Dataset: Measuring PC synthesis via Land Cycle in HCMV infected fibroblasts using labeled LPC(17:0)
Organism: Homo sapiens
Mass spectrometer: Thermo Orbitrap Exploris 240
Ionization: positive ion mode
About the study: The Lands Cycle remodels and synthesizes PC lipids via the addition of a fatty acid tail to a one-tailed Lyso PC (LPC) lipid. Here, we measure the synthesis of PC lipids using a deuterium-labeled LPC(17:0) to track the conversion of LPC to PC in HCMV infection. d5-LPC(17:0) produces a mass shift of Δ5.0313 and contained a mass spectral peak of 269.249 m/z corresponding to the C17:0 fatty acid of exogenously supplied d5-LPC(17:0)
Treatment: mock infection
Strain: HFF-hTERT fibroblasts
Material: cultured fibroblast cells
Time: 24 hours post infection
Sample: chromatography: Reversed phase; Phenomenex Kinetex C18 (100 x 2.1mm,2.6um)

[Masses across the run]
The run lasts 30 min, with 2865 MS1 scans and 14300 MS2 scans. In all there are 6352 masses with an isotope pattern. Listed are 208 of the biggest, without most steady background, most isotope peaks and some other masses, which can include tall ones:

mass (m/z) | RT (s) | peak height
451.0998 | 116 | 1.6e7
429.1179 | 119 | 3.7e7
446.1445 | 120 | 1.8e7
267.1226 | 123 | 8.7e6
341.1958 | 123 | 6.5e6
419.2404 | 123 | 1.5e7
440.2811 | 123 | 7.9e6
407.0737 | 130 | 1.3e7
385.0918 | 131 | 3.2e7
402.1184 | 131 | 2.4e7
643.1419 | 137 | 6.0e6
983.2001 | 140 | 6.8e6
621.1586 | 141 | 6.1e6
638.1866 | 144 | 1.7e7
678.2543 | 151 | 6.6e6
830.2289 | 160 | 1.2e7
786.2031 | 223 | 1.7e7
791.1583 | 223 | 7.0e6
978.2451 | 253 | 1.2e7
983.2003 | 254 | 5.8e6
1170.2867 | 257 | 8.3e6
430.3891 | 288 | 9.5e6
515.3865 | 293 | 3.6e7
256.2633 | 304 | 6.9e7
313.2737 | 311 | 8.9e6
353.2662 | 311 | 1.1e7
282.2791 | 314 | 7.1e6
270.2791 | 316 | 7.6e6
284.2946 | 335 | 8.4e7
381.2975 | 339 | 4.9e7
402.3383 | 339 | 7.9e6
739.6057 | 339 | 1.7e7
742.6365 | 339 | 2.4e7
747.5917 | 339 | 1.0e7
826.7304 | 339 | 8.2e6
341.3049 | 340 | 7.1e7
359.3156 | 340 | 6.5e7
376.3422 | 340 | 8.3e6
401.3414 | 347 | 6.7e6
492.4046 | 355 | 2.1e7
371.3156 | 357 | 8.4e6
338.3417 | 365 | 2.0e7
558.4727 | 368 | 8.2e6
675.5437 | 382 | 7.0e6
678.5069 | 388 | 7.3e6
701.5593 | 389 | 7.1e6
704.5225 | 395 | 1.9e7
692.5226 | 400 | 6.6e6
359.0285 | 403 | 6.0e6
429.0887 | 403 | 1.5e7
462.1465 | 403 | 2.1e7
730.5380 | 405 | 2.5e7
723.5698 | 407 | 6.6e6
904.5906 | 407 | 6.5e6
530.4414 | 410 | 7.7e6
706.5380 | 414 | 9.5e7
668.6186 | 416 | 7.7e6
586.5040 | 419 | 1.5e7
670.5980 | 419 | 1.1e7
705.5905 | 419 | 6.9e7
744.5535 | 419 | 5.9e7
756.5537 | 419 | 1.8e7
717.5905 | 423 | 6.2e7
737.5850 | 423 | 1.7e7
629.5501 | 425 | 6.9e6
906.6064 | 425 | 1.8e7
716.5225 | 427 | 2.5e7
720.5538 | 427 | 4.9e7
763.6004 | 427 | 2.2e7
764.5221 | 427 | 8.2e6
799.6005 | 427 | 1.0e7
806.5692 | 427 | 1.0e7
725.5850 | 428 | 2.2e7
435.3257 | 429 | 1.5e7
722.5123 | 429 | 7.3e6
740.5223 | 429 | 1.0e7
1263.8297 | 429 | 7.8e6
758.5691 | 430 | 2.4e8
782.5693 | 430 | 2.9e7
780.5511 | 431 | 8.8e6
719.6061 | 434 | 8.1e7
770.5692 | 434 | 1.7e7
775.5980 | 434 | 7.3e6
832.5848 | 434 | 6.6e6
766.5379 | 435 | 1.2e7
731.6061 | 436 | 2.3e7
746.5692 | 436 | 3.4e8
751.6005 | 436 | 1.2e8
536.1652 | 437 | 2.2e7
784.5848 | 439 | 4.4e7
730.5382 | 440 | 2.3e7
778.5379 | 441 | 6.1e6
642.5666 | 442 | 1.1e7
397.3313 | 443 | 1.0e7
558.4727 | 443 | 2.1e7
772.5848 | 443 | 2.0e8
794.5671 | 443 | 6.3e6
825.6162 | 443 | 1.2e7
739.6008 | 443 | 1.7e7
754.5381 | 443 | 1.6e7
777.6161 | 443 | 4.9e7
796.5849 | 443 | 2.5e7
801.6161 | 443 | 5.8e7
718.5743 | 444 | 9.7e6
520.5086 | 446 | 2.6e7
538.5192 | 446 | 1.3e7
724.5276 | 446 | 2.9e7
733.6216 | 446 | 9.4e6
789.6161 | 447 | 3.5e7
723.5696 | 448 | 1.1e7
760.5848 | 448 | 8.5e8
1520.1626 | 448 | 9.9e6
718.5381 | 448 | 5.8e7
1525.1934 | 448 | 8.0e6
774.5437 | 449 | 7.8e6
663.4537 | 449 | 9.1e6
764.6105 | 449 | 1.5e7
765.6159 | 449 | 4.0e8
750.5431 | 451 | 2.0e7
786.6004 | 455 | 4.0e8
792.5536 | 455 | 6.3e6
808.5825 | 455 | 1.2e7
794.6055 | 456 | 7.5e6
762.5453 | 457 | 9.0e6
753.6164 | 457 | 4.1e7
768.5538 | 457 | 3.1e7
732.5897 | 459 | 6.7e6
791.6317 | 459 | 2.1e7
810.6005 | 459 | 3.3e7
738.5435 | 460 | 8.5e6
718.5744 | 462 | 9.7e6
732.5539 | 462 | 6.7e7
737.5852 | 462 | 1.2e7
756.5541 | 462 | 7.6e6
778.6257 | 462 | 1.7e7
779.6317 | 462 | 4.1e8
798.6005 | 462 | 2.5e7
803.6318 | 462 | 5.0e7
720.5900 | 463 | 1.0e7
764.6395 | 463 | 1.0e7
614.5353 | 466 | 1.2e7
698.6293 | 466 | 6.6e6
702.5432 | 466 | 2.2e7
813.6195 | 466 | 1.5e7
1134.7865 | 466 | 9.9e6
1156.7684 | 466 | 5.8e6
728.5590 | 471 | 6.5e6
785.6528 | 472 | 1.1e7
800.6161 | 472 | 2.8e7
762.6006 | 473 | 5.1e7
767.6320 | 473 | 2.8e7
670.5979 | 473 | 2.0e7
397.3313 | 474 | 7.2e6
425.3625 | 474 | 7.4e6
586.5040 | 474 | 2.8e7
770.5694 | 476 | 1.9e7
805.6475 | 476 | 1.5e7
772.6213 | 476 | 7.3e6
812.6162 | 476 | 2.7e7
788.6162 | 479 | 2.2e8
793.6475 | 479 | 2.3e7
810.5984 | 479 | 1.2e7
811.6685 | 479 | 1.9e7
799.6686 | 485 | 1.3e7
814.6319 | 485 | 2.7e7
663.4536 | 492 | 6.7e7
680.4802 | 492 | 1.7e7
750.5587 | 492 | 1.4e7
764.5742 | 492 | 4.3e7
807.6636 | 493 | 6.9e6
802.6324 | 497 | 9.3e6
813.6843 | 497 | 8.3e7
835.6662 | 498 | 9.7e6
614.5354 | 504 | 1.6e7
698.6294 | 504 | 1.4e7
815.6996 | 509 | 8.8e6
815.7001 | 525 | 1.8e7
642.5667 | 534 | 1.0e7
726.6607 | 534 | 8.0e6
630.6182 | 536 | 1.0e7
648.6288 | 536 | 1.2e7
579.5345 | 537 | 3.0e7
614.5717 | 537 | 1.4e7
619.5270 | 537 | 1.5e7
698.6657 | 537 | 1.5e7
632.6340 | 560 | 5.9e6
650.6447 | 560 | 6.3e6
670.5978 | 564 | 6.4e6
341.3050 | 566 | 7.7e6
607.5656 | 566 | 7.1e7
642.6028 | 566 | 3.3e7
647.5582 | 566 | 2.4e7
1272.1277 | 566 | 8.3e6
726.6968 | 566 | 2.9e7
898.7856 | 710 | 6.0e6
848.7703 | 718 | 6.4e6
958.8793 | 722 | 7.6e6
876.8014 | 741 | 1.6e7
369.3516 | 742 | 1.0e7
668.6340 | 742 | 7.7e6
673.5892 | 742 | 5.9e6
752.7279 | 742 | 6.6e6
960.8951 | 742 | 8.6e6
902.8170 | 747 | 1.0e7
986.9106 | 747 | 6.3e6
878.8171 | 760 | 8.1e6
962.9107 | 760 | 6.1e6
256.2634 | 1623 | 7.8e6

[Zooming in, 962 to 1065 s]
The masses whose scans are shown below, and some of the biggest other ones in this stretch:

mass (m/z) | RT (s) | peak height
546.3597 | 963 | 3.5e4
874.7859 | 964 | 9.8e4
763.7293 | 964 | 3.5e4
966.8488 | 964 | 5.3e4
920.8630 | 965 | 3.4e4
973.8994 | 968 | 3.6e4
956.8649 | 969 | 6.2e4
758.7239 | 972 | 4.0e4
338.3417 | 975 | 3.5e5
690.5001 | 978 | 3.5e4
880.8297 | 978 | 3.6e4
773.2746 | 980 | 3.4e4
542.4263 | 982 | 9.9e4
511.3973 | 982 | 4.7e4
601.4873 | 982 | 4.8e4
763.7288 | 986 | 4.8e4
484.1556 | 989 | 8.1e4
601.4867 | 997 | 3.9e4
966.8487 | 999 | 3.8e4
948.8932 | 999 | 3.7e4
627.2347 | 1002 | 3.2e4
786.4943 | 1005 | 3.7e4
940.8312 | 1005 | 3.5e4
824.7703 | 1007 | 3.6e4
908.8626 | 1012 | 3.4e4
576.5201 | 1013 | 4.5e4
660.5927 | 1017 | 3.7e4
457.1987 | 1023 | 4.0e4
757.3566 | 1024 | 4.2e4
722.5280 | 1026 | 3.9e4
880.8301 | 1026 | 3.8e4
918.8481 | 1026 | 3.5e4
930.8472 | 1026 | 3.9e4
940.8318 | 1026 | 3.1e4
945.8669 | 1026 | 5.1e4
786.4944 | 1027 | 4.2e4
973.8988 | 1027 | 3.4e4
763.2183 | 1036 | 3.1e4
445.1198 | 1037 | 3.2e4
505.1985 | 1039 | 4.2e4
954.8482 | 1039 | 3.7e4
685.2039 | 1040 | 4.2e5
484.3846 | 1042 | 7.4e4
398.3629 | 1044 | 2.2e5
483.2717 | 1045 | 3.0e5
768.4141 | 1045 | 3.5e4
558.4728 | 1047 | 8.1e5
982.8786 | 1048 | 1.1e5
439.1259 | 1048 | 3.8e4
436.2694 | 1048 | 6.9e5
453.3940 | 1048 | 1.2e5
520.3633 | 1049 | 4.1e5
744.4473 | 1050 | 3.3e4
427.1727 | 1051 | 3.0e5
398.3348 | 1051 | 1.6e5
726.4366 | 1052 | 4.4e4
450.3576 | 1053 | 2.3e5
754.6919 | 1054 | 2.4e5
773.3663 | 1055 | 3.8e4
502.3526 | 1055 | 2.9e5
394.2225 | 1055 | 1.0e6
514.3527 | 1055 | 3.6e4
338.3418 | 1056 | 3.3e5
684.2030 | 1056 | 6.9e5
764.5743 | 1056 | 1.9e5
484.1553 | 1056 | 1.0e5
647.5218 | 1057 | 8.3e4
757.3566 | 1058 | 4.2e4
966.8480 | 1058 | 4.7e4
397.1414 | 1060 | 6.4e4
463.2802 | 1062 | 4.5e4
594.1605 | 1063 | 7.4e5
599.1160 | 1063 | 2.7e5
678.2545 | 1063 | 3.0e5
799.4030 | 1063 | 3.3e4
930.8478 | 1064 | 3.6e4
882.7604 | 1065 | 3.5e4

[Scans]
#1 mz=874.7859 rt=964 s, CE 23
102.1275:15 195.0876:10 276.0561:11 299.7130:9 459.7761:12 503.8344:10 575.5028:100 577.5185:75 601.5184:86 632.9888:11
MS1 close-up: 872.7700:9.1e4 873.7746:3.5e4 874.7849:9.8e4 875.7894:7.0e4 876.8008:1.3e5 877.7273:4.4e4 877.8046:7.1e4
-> The ion is C55H104NO6+. (p = 1.00). Likely class: Glycerolipids.
Annotated peaks: 575.5028: C37H67O4+ | 577.5185: C37H69O4+ | 601.5184: C39H69O4+

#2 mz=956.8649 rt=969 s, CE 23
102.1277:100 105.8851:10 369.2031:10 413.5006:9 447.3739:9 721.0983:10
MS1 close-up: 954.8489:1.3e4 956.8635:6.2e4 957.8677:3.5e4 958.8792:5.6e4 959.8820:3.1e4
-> Best ion formula, uncertain: C61H114NO6+. (p = 0.74)

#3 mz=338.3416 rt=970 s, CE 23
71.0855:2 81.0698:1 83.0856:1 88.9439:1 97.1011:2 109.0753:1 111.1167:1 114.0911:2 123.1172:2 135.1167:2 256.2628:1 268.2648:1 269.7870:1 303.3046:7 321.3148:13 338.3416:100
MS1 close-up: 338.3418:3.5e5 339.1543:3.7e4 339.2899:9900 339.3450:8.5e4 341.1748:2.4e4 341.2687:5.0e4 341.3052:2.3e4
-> Tentative: FA 22:1 amide (C22H43NO, [M+H]+).
Annotated peaks: 71.0855: C5H11+ | 81.0698: C6H9+ | 83.0856: C6H11+ | 97.1011: C7H13+ | 111.1167: C8H15+ | 114.0911: C6H12NO+ | 135.1167: C10H15+ | 256.2628: C16H34NO+ | 303.3046: C22H39+ | 321.3148: C22H41O+ | 338.3416: C22H44NO+ (precursor)

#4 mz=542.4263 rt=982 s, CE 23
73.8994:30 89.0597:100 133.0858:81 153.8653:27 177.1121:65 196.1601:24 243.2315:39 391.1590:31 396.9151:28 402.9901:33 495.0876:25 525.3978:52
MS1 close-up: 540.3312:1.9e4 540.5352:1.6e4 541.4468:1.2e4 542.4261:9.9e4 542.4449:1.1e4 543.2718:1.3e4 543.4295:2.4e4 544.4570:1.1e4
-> Ion C27H60NO9+, likely [M+NH4]+ of C27H56O9; structure open. (p = 0.93). Likely class: Organooxygen compounds.
Candidates for C27H56O9 [M+NH4]+, with the chance of each: 0.46 CCCCCCCCCCCOCCOCCOCCOCCOCCOCCOCCOCCO | 0.54 not listed
Annotated peaks: 89.0597: C4H9O2+ | 133.0858: C6H13O3+ | 177.1121: C8H17O4+ | 243.2315: C15H31O2+

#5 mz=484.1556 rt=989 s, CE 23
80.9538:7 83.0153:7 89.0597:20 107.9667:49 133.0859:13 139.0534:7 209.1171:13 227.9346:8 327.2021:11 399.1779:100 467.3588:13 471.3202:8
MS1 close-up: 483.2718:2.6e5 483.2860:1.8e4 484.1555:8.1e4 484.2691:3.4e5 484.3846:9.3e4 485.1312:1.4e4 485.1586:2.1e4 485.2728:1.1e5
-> No confident formula. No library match. The spectrum may be mixed.

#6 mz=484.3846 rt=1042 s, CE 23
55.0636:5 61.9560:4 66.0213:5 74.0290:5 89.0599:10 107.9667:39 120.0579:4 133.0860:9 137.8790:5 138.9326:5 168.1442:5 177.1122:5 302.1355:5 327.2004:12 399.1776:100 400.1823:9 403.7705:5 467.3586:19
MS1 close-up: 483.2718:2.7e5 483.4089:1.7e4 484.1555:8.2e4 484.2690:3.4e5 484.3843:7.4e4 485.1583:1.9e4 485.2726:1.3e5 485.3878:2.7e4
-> Ion C24H54NO8+, likely [M+NH4]+ of C24H50O8; structure open. The spectrum may be mixed.

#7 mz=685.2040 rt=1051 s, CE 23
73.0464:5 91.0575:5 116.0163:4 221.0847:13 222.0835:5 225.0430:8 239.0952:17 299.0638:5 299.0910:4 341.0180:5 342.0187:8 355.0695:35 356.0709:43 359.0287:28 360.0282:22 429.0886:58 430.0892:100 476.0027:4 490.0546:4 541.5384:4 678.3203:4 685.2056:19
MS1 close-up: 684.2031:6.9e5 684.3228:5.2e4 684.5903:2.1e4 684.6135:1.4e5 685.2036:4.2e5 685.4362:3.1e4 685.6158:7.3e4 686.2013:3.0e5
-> Reads as siloxane background ion. (p = 0.95)

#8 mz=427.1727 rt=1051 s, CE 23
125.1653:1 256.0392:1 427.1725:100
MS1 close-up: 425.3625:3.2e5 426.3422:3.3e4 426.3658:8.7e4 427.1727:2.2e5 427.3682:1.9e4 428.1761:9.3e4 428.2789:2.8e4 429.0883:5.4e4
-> Best ion formula, uncertain: C22H28NaO7+. This ion alone may not settle the call.

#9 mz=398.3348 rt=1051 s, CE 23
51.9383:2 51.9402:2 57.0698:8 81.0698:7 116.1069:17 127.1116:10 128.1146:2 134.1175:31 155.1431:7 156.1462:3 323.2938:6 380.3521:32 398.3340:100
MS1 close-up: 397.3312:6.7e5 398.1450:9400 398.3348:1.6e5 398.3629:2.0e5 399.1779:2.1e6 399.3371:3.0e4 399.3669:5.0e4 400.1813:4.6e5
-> The ion is C24H45O4+. What was isolated is the M+1 isotope of that ion. The spectrum may be mixed.

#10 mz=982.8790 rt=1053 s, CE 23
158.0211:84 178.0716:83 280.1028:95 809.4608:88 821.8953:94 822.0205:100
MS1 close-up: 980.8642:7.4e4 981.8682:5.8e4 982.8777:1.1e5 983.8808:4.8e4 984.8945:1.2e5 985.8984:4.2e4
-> Best ion formula, uncertain: C63H116NO6+. A better scan would help confirm this. Some main peaks are unassigned, so the spectrum may be mixed.

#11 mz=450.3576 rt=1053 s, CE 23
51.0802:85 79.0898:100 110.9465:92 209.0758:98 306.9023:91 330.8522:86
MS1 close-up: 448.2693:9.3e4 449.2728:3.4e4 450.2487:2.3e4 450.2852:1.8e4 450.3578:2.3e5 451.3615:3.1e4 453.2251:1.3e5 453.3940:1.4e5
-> Best ion formula, uncertain: C27H48NO4+. A better scan would help confirm this. Some main peaks are unassigned, so the spectrum may be mixed.

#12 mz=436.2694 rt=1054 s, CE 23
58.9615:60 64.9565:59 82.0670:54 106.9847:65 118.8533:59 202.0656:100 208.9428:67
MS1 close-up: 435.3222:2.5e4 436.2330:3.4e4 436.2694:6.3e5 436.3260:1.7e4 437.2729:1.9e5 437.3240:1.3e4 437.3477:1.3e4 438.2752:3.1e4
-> Best ion formula, uncertain: C24H38NO6+. A better scan would help confirm this. Some main peaks are unassigned, so the spectrum may be mixed.

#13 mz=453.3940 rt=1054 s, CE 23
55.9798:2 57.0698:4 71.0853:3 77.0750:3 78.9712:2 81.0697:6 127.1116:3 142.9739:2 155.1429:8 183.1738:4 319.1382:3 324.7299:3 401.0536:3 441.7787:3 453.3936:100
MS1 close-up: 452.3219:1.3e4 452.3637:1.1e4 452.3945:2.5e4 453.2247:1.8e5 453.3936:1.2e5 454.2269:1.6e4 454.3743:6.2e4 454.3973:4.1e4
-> Best ion formula, uncertain: C28H53O4+. (p = 0.60) The spectrum may be mixed.
Candidates for C28H52O4 [M+H]+, with the chance of each: 0.19 bis(8-methylnonyl) cyclohexane-1,2-dicarboxylate, CC(C)CCCCCCCOC(=O)C1CCCCC1C(=O)OCCCCCCCC(C)C | 0.05 bis(3,7-dimethyloctyl) cyclohexane-1,4-dicarboxylate, CC(C)CCCC(C)CCOC(=O)C1CCC(C(=O)OCCC(C)CCCC(C)C)CC1 | 0.04 CC(C)CCCCCCCCCOC(=O)C1CCCCC1C(=O)OCCCCCC(C)C | 0.03 bis(2-propylheptyl) cyclohexane-1,2-dicarboxylate, CCCCCC(CCC)COC(=O)C1CCCCC1C(=O)OCC(CCC)CCCCC | 0.69 not listed
Annotated peaks: 57.0698: C4H9+ | 71.0853: C5H11+ | 81.0697: C6H9+ | 127.1116: C8H15O+ | 155.1429: C10H19O+ | 183.1738: C12H23O+ | 453.3936: C28H53O4+ (precursor)

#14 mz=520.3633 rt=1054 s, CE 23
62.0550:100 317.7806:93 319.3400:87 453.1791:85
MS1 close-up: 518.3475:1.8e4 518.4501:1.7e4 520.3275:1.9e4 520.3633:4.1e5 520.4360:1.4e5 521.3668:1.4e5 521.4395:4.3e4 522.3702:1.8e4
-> Best ion formula, uncertain: C30H50NO6+. This ion alone may not settle the call. Some main peaks are unassigned, so the spectrum may be mixed.

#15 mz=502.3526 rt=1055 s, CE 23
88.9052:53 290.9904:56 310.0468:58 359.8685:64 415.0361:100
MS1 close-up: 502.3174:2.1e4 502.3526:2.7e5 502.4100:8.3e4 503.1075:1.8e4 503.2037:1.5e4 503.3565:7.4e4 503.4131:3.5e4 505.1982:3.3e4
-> Best ion formula, uncertain: C30H48NO5+. A better scan would help confirm this. Some main peaks are unassigned, so the spectrum may be mixed.

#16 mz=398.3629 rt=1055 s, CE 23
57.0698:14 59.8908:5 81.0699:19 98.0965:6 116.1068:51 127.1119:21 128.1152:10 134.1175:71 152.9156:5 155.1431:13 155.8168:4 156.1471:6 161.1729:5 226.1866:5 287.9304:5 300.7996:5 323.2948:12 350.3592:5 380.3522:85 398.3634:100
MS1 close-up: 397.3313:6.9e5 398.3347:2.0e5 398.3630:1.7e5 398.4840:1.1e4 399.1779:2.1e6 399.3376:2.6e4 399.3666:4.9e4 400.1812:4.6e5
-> Tentatively the lipid FA 18:1 amide of diisopropanolamine (C24H47NO3, [M+H]+). (p = 0.60) The spectrum may be mixed.
Annotated peaks: 57.0698: C4H9+ | 81.0699: C6H9+ | 98.0965: C6H12N+ | 116.1068: C6H14NO+ | 127.1119: C8H15O+ | 134.1175: C6H16NO2+ | 155.1431: C10H19O+ | 323.2948: C21H39O2+ | 380.3522: C24H46NO2+ | 398.3634: C24H48NO3+ (precursor)

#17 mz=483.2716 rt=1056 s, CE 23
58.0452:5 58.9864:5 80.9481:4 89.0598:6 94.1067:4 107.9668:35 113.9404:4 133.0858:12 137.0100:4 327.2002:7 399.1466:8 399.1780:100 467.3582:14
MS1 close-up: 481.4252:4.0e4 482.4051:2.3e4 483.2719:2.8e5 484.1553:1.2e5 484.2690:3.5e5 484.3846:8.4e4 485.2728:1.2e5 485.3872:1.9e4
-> No confident formula. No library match.

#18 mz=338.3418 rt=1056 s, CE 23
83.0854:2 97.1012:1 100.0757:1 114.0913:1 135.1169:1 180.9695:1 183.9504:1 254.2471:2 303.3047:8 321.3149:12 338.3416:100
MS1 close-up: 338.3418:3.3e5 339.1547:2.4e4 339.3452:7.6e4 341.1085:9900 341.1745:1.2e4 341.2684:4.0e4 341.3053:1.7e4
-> Tentatively the lipid FA 22:1 amide (C22H43NO, [M+H]+). (p = 0.68).
Annotated peaks: 83.0854: C6H11+ | 97.1012: C7H13+ | 100.0757: C5H10NO+ | 114.0913: C6H12NO+ | 135.1169: C10H15+ | 254.2471: C16H32NO+ | 303.3047: C22H39+ | 321.3149: C22H41O+ | 338.3416: C22H44NO+ (precursor)

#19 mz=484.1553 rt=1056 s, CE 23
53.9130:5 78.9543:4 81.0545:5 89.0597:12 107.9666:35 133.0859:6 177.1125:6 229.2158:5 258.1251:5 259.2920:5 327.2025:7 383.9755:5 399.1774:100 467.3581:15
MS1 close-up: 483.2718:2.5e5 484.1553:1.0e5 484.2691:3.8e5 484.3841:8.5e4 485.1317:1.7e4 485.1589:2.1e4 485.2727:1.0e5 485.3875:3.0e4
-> No confident formula. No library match. The spectrum may be mixed.

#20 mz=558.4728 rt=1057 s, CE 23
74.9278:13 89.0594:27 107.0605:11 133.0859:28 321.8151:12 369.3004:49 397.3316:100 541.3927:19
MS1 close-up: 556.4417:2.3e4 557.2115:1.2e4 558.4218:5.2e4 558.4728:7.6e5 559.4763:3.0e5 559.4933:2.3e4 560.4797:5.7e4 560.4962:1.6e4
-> Best ion formula, uncertain: C32H64NO6+.
Annotated peaks: 369.3004: C22H41O4+ | 397.3316: C24H45O4+

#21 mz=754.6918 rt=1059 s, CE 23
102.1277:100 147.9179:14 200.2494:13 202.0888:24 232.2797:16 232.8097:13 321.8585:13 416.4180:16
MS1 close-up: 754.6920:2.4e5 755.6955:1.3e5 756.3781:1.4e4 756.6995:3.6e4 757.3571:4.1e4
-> Best ion formula, uncertain: C46H92NO6+.

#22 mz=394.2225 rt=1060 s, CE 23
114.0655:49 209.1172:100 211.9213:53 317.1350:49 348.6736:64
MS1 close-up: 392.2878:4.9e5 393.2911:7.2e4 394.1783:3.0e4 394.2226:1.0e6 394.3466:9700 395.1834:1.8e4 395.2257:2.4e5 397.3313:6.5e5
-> Tentatively Bisphenol A bis(2,3-dihydroxypropyl) ether, CC(C)(c1ccc(OCC(O)CO)cc1)c1ccc(OCC(O)CO)cc1 or a related isomer (C21H28O6, [M+NH4]+).

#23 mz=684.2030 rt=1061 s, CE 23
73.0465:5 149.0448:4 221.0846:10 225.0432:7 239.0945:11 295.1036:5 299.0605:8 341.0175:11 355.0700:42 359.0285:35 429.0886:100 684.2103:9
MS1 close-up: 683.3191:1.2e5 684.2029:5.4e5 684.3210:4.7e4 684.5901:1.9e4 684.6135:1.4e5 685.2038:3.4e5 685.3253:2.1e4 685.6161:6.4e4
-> Reads as siloxane background ion. (p = 0.95)

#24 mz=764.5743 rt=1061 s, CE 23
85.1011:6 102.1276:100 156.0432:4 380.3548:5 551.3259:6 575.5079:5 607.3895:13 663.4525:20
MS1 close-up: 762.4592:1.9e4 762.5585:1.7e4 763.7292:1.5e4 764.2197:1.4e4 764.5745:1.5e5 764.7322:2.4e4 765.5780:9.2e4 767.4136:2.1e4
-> No confident formula. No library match.

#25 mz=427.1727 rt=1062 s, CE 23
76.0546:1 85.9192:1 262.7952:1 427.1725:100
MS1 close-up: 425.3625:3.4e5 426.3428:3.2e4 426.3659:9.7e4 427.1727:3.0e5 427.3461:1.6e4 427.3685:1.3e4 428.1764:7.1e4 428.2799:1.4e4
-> Best ion formula, uncertain: C22H28NaO7+. This ion alone may not settle the call.

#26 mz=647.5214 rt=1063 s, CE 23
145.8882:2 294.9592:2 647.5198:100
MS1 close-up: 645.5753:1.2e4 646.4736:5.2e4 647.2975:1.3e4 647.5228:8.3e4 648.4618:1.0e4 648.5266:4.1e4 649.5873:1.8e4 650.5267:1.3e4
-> The ion is C38H72NaO6+. This ion alone may not settle the call.

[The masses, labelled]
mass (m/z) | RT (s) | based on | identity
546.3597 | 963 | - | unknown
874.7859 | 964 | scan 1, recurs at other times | C55H104NO6+ (perhaps background, or a peak's tail)
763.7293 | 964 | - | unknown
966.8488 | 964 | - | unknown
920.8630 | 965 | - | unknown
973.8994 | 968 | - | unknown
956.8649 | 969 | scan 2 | tentatively C61H114NO6+
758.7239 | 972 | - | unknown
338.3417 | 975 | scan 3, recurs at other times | tentatively FA 22:1 amide or an isomer, C22H43NO [M+H]+, usually a lab contaminant (perhaps background, or a peak's tail)
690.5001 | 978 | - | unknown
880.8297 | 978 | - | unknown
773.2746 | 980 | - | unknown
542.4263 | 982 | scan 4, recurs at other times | probably C27H56O9 [M+NH4]+ (perhaps background, or a peak's tail)
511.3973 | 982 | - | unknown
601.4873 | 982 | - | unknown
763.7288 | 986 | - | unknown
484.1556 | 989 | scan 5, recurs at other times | unknown (perhaps background, or a peak's tail)
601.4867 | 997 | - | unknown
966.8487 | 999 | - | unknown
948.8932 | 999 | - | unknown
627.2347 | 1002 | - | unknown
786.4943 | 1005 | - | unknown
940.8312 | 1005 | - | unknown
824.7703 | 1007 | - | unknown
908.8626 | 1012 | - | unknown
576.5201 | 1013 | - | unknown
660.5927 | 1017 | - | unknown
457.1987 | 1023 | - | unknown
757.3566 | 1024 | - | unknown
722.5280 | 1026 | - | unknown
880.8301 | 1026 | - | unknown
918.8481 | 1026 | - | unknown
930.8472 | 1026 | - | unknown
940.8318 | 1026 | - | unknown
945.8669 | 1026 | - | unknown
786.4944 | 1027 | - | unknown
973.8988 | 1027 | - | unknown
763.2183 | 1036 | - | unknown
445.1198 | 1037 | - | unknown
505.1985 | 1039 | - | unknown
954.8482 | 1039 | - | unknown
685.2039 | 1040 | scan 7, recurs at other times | probably a siloxane background ion (perhaps background, or a peak's tail)
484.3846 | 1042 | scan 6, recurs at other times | probably C24H50O8 [M+NH4]+ (the spectrum may be mixed) (perhaps background, or a peak's tail)
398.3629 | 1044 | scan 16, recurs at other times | tentatively FA 18:1 amide of diisopropanolamine, C24H47NO3 [M+H]+ (the spectrum may be mixed), usually a lab contaminant (perhaps background, or a peak's tail)
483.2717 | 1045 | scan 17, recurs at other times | unknown (perhaps background, or a peak's tail)
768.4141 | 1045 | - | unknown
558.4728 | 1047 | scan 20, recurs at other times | tentatively C32H64NO6+ (perhaps background, or a peak's tail)
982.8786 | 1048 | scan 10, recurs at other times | tentatively C63H116NO6+ (the spectrum may be mixed) (perhaps background, or a peak's tail)
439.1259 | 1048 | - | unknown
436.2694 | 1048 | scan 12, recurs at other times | tentatively C24H38NO6+ (the spectrum may be mixed) (perhaps background, or a peak's tail)
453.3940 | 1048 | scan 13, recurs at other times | tentatively C28H53O4+ (the spectrum may be mixed) (perhaps background, or a peak's tail)
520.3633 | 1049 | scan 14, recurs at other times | tentatively C30H50NO6+ (the spectrum may be mixed) (perhaps background, or a peak's tail)
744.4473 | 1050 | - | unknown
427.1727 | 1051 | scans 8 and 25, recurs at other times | tentatively C22H28NaO7+ (perhaps background, or a peak's tail)
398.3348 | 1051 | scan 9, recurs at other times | perhaps an isotope peak of C24H45O4+ (perhaps background, or a peak's tail)
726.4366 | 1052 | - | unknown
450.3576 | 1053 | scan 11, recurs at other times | tentatively C27H48NO4+ (the spectrum may be mixed) (perhaps background, or a peak's tail)
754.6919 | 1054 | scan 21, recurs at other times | tentatively C46H92NO6+ (perhaps background, or a peak's tail)
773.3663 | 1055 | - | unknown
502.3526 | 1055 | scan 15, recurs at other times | tentatively C30H48NO5+ (the spectrum may be mixed) (perhaps background, or a peak's tail)
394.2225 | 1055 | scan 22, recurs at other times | tentatively Bisphenol A bis(2,3-dihydroxypropyl) ether or an isomer, C21H28O6 [M+NH4]+, usually a lab contaminant (perhaps background, or a peak's tail)
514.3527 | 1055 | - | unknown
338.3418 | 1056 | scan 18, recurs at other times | tentatively FA 22:1 amide, C22H43NO [M+H]+, usually a lab contaminant (perhaps background, or a peak's tail)
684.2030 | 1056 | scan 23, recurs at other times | probably a siloxane background ion (perhaps background, or a peak's tail)
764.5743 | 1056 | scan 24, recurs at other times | unknown (perhaps background, or a peak's tail)
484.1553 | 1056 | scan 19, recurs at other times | unknown (perhaps background, or a peak's tail)
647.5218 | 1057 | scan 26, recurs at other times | probably C38H72NaO6+ (perhaps background, or a peak's tail)
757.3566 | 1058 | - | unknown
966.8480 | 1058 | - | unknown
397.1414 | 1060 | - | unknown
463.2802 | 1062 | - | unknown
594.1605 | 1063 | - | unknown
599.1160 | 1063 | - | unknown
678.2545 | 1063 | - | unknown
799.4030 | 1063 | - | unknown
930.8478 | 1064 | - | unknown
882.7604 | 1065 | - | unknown